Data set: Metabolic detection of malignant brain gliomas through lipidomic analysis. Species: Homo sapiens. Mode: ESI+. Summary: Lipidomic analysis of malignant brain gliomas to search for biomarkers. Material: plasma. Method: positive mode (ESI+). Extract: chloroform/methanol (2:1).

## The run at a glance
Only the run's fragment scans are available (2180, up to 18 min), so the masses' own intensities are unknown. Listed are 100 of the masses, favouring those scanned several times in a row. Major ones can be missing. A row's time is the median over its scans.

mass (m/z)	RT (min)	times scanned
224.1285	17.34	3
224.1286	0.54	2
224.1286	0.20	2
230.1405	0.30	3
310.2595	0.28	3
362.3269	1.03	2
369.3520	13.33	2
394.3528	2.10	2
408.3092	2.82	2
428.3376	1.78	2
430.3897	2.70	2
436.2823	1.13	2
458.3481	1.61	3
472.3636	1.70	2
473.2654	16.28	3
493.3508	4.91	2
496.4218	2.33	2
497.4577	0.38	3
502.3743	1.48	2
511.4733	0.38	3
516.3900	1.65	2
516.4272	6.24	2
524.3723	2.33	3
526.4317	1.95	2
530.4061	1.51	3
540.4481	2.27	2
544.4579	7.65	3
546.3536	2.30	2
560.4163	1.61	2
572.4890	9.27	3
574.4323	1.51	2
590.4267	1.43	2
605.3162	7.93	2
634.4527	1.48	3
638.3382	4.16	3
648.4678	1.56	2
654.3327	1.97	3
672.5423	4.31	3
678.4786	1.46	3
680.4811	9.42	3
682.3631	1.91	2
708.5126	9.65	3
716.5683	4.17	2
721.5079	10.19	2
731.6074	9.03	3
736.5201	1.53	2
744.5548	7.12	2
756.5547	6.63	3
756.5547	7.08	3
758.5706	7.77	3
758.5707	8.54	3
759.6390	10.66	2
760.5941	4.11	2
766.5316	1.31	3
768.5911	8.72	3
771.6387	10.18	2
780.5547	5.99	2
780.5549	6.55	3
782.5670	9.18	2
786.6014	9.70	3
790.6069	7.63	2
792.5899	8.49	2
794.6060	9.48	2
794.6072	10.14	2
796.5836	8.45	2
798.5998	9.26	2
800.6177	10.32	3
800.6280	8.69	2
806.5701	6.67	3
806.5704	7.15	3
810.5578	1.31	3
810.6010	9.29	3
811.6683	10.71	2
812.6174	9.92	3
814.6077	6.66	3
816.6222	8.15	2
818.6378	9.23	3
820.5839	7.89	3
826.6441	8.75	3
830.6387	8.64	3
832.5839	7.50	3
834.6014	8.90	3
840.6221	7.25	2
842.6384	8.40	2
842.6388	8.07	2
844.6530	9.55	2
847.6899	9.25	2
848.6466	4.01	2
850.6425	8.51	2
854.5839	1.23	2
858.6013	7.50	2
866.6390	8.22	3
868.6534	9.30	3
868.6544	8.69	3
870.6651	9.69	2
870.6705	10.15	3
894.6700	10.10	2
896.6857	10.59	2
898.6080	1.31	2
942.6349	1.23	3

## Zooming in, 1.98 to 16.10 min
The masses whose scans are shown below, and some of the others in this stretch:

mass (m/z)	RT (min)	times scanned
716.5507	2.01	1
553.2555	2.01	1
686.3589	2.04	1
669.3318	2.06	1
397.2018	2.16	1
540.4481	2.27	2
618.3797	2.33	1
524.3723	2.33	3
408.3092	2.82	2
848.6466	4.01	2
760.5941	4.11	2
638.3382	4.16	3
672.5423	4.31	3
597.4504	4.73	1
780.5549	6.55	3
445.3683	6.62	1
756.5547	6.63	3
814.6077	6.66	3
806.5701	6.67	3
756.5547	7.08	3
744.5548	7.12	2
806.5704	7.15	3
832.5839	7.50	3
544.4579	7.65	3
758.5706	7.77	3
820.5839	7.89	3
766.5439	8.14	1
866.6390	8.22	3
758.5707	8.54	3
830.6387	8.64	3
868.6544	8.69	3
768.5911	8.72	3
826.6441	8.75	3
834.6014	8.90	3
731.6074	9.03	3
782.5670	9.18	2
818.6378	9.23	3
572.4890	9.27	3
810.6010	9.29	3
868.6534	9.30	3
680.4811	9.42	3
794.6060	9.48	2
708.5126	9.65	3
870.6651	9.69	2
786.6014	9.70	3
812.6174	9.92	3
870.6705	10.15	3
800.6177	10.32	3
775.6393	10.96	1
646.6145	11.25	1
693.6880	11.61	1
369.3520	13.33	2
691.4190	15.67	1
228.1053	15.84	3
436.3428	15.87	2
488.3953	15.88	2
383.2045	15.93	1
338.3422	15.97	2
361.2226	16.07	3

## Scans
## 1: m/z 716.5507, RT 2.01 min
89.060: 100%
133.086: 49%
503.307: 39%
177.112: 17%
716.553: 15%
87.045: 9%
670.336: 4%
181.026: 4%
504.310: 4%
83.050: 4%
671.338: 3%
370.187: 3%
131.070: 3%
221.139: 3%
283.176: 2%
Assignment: Likely formula C36H74O12 ([M+NH4]+, ion C36H78NO12+). Confidence 0.76. Likely class: Organooxygen compounds.
Annotated peaks: 87.045 C4H7O2+; 89.060 C4H9O2+; 133.086 C6H13O3+; 177.112 C8H17O4+; 503.307 C22H47O12+; 716.553 precursor
Possible structures for C36H74O12 [M+NH4]+ (probability): 0.46 CCCCCCCCCCCCCCOCCOCCOCCOCCOCCOCCOCCOCCOCCOCCOCCO; 0.54 other

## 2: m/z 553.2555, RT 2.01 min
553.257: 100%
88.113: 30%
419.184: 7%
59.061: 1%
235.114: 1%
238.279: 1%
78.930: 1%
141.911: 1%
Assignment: Fragments with one fitting formula: 88.113 C5H14N+. Candidate ion formulas, none certain: C30H37N2O8+ 0.23. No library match.

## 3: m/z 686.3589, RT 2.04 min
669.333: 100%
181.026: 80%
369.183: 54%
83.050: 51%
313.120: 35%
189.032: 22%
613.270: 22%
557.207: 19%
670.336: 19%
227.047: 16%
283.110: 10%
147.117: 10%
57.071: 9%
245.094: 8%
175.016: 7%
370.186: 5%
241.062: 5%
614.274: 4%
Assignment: Likely formula C34H54O9P2 ([M+NH4]+, ion C34H58NO9P2+). Confidence 0.80.
Annotated peaks: 57.071 C4H9+; 83.050 C5H7O+; 147.117 C11H15+; 175.016 C6H8O4P+; 181.026 C5H10O5P+; 189.032 C7H10O4P+; 227.047 C10H12O4P+; 245.094 C11H18O4P+; 313.120 C15H22O5P+; 557.207 C26H39O9P2+; 613.270 C30H47O9P2+; 669.333 C34H55O9P2+

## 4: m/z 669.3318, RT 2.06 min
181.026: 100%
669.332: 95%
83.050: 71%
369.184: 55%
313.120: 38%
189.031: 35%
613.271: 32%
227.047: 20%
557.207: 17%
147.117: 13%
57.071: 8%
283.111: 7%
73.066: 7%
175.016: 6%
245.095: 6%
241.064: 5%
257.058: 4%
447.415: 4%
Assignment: Elutes with scan 3, and together they fit one molecule, C34H54O9P2, as [M+NH4]+ there and [M+H]+ here. So this ion is probably C34H55O9P2+.
Annotated peaks: 57.071 C4H9+; 73.066 C4H9O+; 83.050 C5H7O+; 147.117 C11H15+; 175.016 C6H8O4P+; 181.026 C5H10O5P+; 189.031 C7H10O4P+; 227.047 C10H12O4P+; 241.064 C11H14O4P+; 245.095 C11H18O4P+; 257.058 C11H14O5P+; 283.111 C14H20O4P+; 369.184 C19H30O5P+; 613.271 C30H47O9P2+; 669.332 precursor
Possible structures for C34H54O9P2 [M+H]+ (probability): 0.19 COP(=O)(OCC1(CO)COP(=O)(Oc2ccc(C(C)(C)C)cc2C(C)(C)C)OC1)Oc1ccc(C(C)(C)C)cc1C(C)(C)C (in silico); 0.81 other

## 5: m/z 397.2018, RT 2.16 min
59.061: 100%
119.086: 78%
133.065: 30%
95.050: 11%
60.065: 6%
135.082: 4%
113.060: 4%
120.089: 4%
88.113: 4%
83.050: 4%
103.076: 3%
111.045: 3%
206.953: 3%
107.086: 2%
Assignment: Fragments with one fitting formula: 119.086 C9H11+, 95.050 C6H7O+, 59.061 C2H7N2+. Candidate ion formulas, none certain: C17H29N6O3S+ 0.11. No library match.

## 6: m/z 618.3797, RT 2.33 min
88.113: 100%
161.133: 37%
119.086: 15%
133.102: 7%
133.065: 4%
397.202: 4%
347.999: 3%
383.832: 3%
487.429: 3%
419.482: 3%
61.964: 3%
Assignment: Candidate ion formulas, none certain: C38H52NO6+ 0.64. If C38H52NO6+: fragments: 161.133 C12H17+, 133.102 C10H13+, 119.086 C9H11+, 88.113 C5H14N+. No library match.

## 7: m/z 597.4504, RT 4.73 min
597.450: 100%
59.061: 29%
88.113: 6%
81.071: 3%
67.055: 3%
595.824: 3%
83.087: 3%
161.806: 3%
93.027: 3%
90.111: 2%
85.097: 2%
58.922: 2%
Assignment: Fragments with one fitting formula: 88.113 C5H14N+, 83.087 C6H11+, 81.071 C6H9+, 59.061 C2H7N2+. Formula: undetermined. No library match.

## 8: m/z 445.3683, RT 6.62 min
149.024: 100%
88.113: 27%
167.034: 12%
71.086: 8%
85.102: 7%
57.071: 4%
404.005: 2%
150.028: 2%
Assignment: Fragments with one fitting formula: 88.113 C5H14N+, 85.102 C6H13+, 71.086 C5H11+. Formula: undetermined. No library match.

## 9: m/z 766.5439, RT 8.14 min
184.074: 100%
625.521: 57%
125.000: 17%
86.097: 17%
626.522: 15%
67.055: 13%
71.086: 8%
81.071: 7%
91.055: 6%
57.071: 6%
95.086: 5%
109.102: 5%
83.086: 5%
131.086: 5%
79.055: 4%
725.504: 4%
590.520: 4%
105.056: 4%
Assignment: Fragments with one fitting formula: 109.102 C8H13+, 95.086 C7H11+, 91.055 C7H7+, 86.097 C5H12N+, 81.071 C6H9+, 71.086 C5H11+, 67.055 C5H7+. Formula: undetermined. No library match.

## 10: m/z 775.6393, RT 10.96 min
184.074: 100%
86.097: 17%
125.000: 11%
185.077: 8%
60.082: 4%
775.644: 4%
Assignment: A weak lead: PC O-36:1, C44H88NO7P, [M+H]+. What was isolated is the M+1 isotope of that ion. Confidence 0.50.

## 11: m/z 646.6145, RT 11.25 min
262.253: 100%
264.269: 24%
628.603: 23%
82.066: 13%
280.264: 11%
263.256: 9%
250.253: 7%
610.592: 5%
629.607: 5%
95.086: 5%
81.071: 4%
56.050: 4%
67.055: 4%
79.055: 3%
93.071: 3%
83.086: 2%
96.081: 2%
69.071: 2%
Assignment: The ion is C42H80NO3+.

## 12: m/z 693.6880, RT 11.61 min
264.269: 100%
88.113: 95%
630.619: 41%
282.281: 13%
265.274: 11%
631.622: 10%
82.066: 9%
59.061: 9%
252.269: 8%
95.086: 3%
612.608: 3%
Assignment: Best ion formula, uncertain: C44H89N2O3+.

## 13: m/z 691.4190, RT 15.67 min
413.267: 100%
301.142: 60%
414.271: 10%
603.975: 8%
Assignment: The ion is C40H60NaO8+.

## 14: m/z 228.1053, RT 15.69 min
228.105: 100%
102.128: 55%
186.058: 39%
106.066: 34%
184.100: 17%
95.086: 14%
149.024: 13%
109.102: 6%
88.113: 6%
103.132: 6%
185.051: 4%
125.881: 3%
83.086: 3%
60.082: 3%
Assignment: Mass differences fit C3H6 to 186.058. Fragments with one fitting formula: 109.102 C8H13+, 106.066 C7H8N+, 102.128 C6H16N+, 95.086 C7H11+, 88.113 C5H14N+, 83.086 C6H11+. Formula: undetermined. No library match.

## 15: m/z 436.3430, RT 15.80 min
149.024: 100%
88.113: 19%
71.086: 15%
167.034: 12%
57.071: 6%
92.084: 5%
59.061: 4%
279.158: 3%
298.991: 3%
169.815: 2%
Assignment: Likely formula C26H42O4 ([M+NH4]+, ion C26H46NO4+). Confidence 0.91. Likely class: Benzene and substituted derivatives.
Annotated peaks: 57.071 C4H9+; 71.086 C5H11+; 149.024 C8H5O3+; 167.034 C8H7O4+
Possible structures for C26H42O4 [M+NH4]+ (probability): 0.11 Dinonyl phthalate, CCCCCCCCCOC(=O)c1ccccc1C(=O)OCCCCCCCCC; 0.05 Octyl decyl phthalate, CCCCCCCCCCOC(=O)c1ccccc1C(=O)OCCCCCCCC; 0.04 1-O-heptyl 2-O-undecyl benzene-1,2-dicarboxylate, CCCCCCCCCCCOC(=O)c1ccccc1C(=O)OCCCCCCC; 0.03 bis(2-ethylheptyl) benzene-1,2-dicarboxylate, CCCCCC(CC)COC(=O)c1ccccc1C(=O)OCC(CC)CCCCC; 0.77 other

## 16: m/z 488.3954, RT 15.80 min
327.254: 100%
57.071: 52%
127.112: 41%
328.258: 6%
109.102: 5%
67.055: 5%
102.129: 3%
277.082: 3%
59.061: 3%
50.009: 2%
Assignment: Best ion formula, uncertain: C27H54NO6+.
Annotated peaks: 57.071 C4H9+; 67.055 C5H7+; 109.102 C8H13+; 127.112 C8H15O+; 327.254 C19H35O4+

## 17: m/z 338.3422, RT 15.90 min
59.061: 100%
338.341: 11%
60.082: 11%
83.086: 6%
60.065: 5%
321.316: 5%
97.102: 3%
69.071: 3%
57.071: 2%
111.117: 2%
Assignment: Best ion formula, uncertain: C22H44NO+. This spectrum alone may not be enough to confirm it. Some main peaks are unassigned, so the spectrum may be mixed.

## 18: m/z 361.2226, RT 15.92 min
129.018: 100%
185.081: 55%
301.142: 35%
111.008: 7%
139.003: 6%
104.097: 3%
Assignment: Likely Tributyl citrate, CCCCOC(=O)CC(O)(CC(=O)OCCCC)C(=O)OCCCC (C18H32O7, [M+H]+). Confidence 0.87. Likely class: Carboxylic acids and derivatives.
Annotated peaks: 111.008 C5H3O3+; 129.018 C5H5O4+
Possible structures for C18H32O7 [M+H]+ (probability): 0.87 Tributyl citrate, CCCCOC(=O)CC(O)(CC(=O)OCCCC)C(=O)OCCCC; 0.04 tris(2-methylpropyl) 2-hydroxypropane-1,2,3-tricarboxylate, CC(C)COC(=O)CC(O)(CC(=O)OCC(C)C)C(=O)OCC(C)C; 0.09 other

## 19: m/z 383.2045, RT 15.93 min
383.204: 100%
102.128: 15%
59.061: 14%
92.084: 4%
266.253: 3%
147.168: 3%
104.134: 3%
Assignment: Best ion formula, uncertain: C18H32NaO7+. This scan alone may not settle the call.

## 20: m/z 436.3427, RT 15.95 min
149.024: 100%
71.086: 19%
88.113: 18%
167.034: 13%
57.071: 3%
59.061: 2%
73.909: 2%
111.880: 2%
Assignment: Likely formula C26H42O4 ([M+NH4]+, ion C26H46NO4+). Confidence 0.92. Likely class: Benzene and substituted derivatives.
Annotated peaks: 71.086 C5H11+; 149.024 C8H5O3+; 167.034 C8H7O4+
Possible structures for C26H42O4 [M+NH4]+ (probability): 0.11 Dinonyl phthalate, CCCCCCCCCOC(=O)c1ccccc1C(=O)OCCCCCCCCC; 0.05 Octyl decyl phthalate, CCCCCCCCCCOC(=O)c1ccccc1C(=O)OCCCCCCCC; 0.04 1-O-heptyl 2-O-undecyl benzene-1,2-dicarboxylate, CCCCCCCCCCCOC(=O)c1ccccc1C(=O)OCCCCCCC; 0.03 bis(2-ethylheptyl) benzene-1,2-dicarboxylate, CCCCCC(CC)COC(=O)c1ccccc1C(=O)OCC(CC)CCCCC; 0.77 other

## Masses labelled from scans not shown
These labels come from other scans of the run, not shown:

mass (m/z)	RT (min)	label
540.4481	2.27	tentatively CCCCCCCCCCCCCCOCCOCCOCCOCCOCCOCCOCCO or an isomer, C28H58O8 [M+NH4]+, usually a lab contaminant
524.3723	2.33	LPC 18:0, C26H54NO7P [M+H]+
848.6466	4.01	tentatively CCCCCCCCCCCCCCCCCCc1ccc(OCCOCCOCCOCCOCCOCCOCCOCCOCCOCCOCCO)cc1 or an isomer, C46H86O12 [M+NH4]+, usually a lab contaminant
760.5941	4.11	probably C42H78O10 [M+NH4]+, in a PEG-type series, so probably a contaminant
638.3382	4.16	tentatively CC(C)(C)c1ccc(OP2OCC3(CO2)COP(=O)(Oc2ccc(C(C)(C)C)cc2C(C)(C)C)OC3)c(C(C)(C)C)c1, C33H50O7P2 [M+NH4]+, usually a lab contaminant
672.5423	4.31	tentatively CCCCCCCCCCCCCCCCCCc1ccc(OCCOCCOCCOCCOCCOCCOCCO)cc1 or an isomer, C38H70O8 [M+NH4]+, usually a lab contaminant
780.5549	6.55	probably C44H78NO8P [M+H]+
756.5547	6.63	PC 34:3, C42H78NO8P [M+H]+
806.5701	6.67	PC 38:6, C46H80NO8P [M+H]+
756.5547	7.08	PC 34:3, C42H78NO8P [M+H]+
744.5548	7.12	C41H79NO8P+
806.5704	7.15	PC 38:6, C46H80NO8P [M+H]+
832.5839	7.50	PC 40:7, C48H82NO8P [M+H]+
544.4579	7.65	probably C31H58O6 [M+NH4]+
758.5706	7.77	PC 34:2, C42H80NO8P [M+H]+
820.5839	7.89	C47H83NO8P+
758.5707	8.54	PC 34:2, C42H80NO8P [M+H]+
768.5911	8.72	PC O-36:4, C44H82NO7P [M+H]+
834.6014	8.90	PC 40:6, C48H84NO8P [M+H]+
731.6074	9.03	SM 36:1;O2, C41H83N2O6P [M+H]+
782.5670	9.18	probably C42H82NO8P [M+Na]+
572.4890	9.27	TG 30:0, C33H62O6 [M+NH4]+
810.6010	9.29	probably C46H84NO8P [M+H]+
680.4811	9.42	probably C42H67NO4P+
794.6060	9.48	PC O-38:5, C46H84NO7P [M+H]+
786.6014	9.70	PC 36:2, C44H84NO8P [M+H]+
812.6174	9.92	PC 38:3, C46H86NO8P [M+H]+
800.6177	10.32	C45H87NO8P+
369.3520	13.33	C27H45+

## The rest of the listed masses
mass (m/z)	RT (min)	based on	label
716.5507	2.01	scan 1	probably C36H74O12 [M+NH4]+, in a PEG-type series, so probably a contaminant
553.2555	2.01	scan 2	unknown
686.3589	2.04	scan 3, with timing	probably [M+NH4]+ of the molecule that gives 669.3318 (C34H54O9P2)
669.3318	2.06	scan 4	probably C34H54O9P2 [M+H]+
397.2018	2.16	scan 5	unknown
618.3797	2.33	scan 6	unknown
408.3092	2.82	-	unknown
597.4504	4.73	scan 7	unknown
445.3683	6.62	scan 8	unknown
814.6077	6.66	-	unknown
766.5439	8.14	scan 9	unknown
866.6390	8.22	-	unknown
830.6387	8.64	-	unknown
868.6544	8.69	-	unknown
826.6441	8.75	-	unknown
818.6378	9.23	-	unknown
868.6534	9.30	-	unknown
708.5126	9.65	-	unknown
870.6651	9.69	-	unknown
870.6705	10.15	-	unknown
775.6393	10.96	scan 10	perhaps an isotope peak of C44H89NO7P+
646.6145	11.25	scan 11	probably C42H80NO3+
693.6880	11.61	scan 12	tentatively C44H89N2O3+
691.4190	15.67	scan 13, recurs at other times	probably C40H60NaO8+ (perhaps background, or a peak's tail)
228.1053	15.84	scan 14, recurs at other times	unknown (perhaps background, or a peak's tail)
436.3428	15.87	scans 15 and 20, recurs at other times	probably C26H42O4 [M+NH4]+ (perhaps background, or a peak's tail)
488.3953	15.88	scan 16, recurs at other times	tentatively C27H54NO6+ (perhaps background, or a peak's tail)
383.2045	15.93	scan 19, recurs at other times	tentatively C18H32NaO7+ (perhaps background, or a peak's tail)
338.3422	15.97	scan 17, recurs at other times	tentatively C22H44NO+ (the spectrum may be mixed) (perhaps background, or a peak's tail)
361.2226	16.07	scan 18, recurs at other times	likely Tributyl citrate, C18H32O7 [M+H]+, usually a lab contaminant (perhaps background, or a peak's tail)

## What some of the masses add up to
- At 2.06 min, 2 masses probably come from one molecule, C34H54O9P2: 669.3318 [M+H]+ and 686.3589 [M+NH4]+.